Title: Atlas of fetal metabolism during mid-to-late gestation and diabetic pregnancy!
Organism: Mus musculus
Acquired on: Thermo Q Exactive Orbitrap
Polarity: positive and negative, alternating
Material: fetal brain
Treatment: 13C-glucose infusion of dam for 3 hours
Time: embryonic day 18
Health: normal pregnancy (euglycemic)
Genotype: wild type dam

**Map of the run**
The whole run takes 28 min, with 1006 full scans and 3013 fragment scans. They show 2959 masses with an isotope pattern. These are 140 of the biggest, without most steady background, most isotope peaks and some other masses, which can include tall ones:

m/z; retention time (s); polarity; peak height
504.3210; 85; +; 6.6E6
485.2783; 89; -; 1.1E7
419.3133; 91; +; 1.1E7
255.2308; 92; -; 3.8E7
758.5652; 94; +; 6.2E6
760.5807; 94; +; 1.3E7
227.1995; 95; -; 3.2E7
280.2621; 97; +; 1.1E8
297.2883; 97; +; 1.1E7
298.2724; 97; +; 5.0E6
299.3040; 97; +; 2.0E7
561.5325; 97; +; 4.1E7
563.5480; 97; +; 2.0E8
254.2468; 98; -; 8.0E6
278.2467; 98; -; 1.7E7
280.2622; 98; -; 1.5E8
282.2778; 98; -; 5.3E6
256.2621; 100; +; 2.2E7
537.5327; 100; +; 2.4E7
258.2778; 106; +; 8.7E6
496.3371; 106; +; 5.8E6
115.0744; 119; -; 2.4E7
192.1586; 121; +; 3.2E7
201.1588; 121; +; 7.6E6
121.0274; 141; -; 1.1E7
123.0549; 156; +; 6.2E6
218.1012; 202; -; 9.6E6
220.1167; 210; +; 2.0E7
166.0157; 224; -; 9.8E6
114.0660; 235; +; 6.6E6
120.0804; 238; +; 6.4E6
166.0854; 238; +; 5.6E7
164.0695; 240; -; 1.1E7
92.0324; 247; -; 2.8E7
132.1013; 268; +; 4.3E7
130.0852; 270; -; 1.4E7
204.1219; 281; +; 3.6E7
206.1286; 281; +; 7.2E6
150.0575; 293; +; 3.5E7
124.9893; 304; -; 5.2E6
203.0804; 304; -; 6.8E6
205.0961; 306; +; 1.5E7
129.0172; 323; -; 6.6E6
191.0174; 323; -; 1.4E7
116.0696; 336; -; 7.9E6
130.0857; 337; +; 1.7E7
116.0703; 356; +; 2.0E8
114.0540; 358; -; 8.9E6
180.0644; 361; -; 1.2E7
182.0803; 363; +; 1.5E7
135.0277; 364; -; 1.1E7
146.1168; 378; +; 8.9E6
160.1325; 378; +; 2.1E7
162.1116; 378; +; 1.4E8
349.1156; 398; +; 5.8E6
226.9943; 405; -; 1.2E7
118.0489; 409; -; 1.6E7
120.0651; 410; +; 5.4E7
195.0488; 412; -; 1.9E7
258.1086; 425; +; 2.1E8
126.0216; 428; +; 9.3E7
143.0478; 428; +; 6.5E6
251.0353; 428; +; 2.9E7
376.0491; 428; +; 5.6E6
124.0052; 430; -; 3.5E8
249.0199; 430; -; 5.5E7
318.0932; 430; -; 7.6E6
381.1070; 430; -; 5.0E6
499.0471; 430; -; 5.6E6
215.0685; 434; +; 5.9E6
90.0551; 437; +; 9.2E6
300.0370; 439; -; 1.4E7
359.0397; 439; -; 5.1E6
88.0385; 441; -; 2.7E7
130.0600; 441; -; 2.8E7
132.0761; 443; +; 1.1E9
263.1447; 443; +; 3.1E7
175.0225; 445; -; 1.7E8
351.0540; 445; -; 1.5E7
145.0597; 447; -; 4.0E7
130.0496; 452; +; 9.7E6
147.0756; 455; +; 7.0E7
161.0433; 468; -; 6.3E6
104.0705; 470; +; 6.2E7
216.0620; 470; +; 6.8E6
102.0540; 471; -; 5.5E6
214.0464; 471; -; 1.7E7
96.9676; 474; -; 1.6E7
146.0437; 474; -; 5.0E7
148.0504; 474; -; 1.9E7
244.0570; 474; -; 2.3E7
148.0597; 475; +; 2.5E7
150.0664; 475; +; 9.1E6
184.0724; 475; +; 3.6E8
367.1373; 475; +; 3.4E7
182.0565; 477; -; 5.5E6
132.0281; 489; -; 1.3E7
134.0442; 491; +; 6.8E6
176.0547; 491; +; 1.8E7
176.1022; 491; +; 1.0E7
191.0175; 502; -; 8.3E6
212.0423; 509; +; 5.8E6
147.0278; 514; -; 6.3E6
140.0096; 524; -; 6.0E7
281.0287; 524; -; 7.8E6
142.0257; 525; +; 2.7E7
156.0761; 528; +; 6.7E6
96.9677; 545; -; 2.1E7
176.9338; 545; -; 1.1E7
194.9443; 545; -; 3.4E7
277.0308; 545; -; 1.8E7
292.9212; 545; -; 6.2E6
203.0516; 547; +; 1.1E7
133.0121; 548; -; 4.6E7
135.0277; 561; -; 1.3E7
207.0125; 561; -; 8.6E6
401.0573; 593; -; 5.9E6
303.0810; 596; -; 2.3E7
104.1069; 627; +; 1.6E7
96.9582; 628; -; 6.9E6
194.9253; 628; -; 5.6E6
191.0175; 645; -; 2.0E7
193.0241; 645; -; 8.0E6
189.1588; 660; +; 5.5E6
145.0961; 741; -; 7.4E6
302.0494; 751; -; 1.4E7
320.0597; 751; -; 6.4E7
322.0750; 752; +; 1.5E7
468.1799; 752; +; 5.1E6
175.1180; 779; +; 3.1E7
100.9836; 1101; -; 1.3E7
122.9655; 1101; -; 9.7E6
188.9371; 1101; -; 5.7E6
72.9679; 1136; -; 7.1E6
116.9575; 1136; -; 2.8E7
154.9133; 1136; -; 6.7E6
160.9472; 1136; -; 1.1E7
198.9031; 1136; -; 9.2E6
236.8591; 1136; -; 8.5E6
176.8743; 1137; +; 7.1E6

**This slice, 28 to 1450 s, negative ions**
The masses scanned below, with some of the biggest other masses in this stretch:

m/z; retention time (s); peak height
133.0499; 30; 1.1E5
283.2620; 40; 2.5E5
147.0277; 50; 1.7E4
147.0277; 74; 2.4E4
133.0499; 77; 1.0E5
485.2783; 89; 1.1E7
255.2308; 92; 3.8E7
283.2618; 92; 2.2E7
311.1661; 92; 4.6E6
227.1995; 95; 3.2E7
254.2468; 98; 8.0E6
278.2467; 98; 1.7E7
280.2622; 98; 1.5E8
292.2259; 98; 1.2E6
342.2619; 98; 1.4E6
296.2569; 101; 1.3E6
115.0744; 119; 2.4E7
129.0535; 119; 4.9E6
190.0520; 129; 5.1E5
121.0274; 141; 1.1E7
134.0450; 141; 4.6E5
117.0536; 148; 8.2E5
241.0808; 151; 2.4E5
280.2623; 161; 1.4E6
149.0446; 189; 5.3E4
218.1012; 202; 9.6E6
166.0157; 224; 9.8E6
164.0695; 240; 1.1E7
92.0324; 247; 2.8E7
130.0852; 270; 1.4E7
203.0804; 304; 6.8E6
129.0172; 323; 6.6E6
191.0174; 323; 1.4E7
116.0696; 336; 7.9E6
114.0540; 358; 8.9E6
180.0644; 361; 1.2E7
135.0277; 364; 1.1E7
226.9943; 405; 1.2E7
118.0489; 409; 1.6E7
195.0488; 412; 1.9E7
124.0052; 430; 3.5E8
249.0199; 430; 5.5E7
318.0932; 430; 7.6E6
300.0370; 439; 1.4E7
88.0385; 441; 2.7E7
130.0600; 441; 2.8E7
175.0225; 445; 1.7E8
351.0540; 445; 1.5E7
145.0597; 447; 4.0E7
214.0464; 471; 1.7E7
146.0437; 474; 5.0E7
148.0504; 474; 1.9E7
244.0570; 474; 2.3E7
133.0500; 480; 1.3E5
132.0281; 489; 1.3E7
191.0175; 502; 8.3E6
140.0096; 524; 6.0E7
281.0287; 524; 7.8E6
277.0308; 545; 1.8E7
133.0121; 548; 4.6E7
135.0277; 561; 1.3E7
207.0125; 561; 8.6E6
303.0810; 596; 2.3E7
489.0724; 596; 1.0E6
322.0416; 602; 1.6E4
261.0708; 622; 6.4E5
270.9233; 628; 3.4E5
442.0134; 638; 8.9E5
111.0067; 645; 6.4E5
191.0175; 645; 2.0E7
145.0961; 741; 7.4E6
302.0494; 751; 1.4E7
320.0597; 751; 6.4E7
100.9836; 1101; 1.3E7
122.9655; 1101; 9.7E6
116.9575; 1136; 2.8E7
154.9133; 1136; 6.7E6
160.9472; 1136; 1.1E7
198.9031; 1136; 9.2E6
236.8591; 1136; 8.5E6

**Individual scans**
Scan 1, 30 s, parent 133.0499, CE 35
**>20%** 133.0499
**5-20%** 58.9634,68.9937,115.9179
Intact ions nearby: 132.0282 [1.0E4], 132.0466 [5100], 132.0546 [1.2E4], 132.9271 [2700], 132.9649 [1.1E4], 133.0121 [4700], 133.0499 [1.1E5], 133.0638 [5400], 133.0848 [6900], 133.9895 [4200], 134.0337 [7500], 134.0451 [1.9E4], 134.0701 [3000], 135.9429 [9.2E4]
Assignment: Best ion formula, uncertain: C5H9O4-.

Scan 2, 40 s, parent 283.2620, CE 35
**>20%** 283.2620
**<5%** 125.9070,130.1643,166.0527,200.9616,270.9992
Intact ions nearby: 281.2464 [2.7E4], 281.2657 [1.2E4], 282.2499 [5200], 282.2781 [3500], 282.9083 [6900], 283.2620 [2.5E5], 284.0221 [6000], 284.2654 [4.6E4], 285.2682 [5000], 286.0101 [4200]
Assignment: Best ion formula, uncertain: C18H35O2-.

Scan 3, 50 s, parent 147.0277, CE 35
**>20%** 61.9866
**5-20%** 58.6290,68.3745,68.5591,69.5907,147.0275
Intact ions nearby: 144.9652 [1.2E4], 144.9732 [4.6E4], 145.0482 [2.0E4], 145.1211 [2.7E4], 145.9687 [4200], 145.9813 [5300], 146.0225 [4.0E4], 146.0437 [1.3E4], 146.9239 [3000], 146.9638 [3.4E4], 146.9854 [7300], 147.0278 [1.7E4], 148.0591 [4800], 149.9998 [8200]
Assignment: Likely inorganic or metal-containing ion. A better scan would help confirm this. Confidence 0.72. The spectrum may be mixed.

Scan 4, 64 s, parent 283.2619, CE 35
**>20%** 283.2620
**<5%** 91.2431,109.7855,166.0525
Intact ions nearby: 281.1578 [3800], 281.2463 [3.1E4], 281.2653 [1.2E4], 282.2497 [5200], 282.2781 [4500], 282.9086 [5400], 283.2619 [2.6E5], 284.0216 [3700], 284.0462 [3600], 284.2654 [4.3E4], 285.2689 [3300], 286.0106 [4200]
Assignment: Ion formula C18H35O2-; adduct and structure open. A better scan would help confirm this.

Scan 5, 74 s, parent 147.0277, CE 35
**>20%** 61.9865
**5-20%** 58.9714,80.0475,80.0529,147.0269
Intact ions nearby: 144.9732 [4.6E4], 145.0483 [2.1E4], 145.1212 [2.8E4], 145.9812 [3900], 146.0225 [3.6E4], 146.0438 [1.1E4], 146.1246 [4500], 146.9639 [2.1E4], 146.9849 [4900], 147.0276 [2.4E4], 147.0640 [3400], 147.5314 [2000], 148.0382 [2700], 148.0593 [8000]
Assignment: Likely inorganic or metal-containing ion. Confidence 0.65. The spectrum may be mixed.

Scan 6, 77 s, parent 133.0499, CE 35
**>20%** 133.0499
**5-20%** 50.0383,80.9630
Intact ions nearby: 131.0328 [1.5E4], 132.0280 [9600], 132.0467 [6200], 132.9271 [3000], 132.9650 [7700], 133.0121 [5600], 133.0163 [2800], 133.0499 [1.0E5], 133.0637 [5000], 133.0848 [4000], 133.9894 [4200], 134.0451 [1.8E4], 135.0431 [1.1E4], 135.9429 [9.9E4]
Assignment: Ion formula C5H9O4-; adduct and structure open. A better scan would help confirm this.

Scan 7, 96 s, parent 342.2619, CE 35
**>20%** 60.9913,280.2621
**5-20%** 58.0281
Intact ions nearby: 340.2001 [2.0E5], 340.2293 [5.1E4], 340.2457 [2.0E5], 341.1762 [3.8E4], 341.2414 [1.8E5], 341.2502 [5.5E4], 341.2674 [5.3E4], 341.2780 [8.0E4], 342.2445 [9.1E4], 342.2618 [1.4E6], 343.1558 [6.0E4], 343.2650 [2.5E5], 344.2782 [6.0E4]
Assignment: Best ion formula, uncertain: C19H36NO4-. This ion alone may not settle the call. Much of the strong signal is not assigned to this ion.

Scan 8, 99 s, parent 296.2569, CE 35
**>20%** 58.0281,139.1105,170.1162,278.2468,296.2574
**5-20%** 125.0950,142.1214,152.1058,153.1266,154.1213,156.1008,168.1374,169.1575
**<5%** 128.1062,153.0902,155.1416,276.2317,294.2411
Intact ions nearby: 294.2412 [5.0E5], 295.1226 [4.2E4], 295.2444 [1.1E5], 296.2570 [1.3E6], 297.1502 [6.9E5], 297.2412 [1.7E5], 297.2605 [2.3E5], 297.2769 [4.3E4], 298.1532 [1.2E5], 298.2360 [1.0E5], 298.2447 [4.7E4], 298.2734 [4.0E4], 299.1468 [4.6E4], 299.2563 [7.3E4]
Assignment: Neutral losses: H2O to 278.2468. Ion formula C18H34NO2-; adduct and structure open. Much of the strong signal is not assigned to this ion.

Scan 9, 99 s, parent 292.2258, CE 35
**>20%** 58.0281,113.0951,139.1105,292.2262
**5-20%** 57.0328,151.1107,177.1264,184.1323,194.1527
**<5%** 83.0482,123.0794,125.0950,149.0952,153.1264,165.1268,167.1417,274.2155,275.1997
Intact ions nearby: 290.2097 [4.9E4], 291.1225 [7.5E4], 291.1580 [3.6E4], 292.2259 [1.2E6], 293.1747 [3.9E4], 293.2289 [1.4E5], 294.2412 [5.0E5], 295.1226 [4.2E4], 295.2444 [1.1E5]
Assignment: Ion formula C18H30NO2-; adduct and structure open. Much of the strong signal is not assigned to this ion.

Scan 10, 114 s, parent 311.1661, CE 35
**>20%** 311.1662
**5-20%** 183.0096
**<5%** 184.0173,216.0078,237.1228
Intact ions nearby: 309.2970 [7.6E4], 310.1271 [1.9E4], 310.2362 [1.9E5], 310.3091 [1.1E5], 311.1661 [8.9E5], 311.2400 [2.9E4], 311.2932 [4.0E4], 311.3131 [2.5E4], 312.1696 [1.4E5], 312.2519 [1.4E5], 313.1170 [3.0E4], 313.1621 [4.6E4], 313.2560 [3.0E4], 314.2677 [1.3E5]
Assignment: Ion formula C17H27O3S-; adduct and structure open. A better scan would help confirm this.

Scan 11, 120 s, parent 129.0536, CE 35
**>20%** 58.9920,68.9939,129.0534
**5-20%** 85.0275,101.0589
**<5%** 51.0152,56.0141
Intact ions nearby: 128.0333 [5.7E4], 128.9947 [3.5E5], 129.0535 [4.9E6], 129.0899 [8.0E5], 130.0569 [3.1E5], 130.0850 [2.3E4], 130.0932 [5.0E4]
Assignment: Neutral losses: CO to 101.0589. Small ions: 56.0141 C2H2NO-. No confident formula. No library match.

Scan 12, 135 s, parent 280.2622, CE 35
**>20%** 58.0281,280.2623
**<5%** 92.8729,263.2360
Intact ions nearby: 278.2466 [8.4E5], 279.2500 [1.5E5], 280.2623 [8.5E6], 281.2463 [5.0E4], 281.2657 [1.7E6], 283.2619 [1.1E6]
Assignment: Ion formula C18H34NO-; adduct and structure open.

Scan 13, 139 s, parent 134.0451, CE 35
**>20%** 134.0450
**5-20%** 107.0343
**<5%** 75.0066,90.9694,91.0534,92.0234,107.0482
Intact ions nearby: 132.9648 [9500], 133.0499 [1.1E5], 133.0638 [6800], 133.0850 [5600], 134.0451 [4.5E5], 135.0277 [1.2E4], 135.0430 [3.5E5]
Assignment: Neutral losses: HCN to 107.0343. Small ions: 107.0343 C3H7O4-. Tentative formulas, best first: C4H8NO4- 0.25. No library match.

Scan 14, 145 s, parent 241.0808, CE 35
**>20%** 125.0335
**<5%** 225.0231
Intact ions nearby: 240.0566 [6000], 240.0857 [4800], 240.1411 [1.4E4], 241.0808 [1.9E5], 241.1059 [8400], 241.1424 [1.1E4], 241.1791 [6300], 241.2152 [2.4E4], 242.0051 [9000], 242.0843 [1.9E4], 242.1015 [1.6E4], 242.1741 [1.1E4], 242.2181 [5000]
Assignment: Likely Thymidine, Cc1cn(C2CC(O)C(CO)O2)c(=O)[nH]c1=O (C10H14N2O5, [M-H]-). Confidence 0.75. Class: Pyrimidine nucleosides.
Chance of each structure for C10H14N2O5 [M-H]-:
- Thymidine, Cc1cn(C2CC(O)C(CO)O2)c(=O)[nH]c1=O: 0.75
- not listed: 0.25

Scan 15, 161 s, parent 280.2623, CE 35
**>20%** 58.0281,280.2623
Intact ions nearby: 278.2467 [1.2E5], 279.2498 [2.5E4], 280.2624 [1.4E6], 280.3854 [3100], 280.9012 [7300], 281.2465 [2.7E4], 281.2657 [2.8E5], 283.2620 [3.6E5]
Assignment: Best ion formula, uncertain: C18H34NO-. Much of the strong signal is not assigned to this ion.

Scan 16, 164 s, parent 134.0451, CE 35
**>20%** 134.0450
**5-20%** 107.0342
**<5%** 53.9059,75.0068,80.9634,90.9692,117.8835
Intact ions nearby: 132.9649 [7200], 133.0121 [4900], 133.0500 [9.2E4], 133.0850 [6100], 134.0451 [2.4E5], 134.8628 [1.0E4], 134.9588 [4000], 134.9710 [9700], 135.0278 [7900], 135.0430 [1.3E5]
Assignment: Neutral losses: HCN to 107.0342. Ion formula C4H8NO4-; adduct and structure open. A better scan would help confirm this.

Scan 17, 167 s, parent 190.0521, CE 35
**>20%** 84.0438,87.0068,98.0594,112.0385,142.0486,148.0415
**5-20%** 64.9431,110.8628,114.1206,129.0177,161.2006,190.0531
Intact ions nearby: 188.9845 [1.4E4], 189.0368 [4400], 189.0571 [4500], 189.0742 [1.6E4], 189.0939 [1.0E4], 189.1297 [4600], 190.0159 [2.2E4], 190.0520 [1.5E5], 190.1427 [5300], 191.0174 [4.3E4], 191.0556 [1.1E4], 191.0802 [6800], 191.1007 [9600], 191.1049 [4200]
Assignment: Neutral losses: C2H2O to 148.0415, CH4S to 142.0486. No confident formula. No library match.

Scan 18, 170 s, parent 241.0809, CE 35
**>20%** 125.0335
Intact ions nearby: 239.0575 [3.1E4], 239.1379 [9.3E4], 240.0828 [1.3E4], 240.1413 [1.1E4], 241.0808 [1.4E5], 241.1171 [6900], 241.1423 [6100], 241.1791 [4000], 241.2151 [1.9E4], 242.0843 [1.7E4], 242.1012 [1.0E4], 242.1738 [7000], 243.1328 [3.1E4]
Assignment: Best ion formula, uncertain: C10H13N2O5-. Confidence 0.53.
Chance of each structure for C10H14N2O5 [M-H]-:
- Thymidine, Cc1cn(C2CC(O)C(CO)O2)c(=O)[nH]c1=O: 0.32
- not listed: 0.68

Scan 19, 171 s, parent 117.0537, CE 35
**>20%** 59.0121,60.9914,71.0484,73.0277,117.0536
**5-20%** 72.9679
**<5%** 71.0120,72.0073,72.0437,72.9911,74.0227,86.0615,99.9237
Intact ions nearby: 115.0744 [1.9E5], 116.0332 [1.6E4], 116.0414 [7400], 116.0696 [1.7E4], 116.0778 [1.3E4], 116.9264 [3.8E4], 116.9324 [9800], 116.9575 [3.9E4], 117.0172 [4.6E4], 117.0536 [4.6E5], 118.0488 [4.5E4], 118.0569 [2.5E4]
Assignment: Neutral losses: CH2O2 to 71.0484, C4H8 to 60.9914. No confident formula. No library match.

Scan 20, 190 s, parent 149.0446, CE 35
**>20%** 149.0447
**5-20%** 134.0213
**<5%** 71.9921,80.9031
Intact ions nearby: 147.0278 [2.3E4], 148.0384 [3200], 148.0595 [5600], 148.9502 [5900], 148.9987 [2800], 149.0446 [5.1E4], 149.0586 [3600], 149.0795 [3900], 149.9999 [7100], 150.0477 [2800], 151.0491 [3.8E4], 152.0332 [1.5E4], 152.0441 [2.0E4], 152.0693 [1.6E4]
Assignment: Ion formula C5H9O5-; adduct and structure open. Confidence 0.93.

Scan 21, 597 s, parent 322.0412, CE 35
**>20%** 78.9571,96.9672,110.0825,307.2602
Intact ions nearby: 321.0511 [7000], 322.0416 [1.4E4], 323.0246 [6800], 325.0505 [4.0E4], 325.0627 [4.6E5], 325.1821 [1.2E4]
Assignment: Likely inorganic or metal-containing ion. Confidence 0.65.

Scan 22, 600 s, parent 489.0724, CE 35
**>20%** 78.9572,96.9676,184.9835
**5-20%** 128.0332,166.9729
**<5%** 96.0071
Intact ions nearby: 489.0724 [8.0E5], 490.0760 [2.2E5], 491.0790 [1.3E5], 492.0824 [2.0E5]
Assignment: Likely inorganic or metal-containing ion. Confidence 0.80.

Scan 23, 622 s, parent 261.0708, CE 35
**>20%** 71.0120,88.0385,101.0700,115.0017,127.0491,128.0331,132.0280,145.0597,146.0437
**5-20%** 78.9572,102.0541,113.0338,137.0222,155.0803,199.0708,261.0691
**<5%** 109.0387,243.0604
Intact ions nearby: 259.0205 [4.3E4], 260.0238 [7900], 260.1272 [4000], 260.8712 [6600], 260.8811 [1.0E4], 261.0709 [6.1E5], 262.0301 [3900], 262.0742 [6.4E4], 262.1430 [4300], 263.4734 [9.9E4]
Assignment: Ion formula C9H13N2O7-; adduct and structure open.

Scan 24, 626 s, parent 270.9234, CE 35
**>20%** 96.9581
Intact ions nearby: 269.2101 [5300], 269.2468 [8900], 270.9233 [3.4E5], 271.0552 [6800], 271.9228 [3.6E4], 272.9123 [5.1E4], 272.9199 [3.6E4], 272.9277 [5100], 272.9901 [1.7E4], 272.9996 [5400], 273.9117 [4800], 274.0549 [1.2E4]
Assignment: Likely inorganic or metal-containing ion. Confidence 0.80.

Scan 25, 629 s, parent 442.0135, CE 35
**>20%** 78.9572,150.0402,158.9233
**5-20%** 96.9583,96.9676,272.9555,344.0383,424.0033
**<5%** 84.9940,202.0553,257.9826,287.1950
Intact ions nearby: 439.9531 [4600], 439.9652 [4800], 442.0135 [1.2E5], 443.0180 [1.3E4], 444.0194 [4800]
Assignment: Fragment formulas: 344.0383 C10H11N5O7P-, 150.0402 C4H8NO5-. Likely Guanosine diphosphate, Nc1nc(=O)c2ncn(C3OC(COP(=O)(O)OP(=O)(O)O)C(O)C3O)c2[nH]1 (C10H15N5O11P2, [M-H]-). Much of the strong signal is not assigned to this ion.

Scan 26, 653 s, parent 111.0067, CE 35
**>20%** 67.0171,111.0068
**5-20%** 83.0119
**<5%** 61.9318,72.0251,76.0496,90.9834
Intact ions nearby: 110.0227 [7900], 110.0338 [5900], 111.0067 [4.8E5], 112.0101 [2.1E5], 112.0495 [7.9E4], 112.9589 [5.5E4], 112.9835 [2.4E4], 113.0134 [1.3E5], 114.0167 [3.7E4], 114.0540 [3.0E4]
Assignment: Neutral losses: CO to 83.0119, CO2 to 67.0171. No confident formula. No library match.

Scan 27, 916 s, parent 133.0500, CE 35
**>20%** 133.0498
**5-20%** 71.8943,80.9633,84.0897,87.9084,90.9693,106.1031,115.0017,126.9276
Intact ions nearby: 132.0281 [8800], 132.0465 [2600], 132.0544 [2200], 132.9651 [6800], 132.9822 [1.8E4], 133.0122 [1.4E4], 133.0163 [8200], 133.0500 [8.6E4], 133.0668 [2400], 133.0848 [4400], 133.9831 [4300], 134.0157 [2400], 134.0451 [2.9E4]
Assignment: Best ion formula, uncertain: C5H9O4-.

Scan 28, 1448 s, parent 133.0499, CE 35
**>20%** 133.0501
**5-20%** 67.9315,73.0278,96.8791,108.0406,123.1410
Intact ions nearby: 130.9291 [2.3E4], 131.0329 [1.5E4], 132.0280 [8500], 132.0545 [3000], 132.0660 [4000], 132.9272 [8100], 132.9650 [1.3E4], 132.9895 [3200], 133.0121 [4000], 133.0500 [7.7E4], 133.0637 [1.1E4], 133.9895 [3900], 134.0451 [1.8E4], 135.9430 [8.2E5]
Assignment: Best ion formula, uncertain: C5H9O4-.

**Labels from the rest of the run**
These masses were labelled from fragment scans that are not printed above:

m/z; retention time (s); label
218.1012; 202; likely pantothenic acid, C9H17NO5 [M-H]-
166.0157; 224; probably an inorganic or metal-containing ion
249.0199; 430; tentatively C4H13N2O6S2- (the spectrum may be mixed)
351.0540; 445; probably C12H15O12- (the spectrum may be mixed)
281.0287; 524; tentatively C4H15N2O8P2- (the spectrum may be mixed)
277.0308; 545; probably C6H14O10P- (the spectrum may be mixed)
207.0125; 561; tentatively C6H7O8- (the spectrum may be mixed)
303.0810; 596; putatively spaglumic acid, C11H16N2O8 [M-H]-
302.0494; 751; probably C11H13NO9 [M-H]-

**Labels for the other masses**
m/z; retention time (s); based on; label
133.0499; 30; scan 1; tentatively C5H9O4-
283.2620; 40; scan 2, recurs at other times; tentatively C18H35O2- (perhaps background, or a peak's tail)
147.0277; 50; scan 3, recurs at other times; probably an inorganic or metal-containing ion (perhaps background, or a peak's tail)
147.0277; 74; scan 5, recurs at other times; probably an inorganic or metal-containing ion (perhaps background, or a peak's tail)
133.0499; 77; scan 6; probably C5H9O4-
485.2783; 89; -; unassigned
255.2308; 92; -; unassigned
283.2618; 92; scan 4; probably C18H35O2-
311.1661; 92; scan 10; probably C17H27O3S-
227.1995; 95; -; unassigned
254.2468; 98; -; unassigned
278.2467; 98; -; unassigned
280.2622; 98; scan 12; probably C18H34NO-
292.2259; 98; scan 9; probably C18H30NO2- (the spectrum may be mixed)
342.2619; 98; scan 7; tentatively C19H36NO4- (the spectrum may be mixed)
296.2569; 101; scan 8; probably C18H34NO2- (the spectrum may be mixed)
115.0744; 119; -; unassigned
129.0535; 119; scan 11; unassigned
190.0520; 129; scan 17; unassigned
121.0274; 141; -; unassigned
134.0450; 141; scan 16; probably C4H8NO4-
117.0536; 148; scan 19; unassigned
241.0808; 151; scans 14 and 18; likely Thymidine, C10H14N2O5 [M-H]-
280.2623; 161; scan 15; tentatively C18H34NO- (the spectrum may be mixed)
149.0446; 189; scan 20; C5H9O5-
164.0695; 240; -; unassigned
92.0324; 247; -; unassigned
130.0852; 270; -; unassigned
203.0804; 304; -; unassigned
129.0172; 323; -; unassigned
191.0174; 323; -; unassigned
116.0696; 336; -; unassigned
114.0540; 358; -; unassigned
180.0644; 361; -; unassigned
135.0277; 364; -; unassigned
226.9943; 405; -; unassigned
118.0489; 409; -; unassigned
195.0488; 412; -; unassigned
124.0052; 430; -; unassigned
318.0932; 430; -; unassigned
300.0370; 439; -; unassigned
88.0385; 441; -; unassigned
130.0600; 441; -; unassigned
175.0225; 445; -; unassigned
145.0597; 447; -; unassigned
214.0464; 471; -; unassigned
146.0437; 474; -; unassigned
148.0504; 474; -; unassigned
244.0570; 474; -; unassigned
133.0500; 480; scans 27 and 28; tentatively C5H9O4-
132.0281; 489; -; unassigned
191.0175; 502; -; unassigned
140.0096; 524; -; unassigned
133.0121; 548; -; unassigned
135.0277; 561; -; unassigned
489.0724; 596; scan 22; probably an inorganic or metal-containing ion
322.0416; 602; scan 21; probably an inorganic or metal-containing ion
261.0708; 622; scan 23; probably C9H13N2O7-
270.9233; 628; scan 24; probably an inorganic or metal-containing ion
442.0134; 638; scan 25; likely Guanosine diphosphate, C10H15N5O11P2 [M-H]- (the spectrum may be mixed)
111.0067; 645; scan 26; unassigned
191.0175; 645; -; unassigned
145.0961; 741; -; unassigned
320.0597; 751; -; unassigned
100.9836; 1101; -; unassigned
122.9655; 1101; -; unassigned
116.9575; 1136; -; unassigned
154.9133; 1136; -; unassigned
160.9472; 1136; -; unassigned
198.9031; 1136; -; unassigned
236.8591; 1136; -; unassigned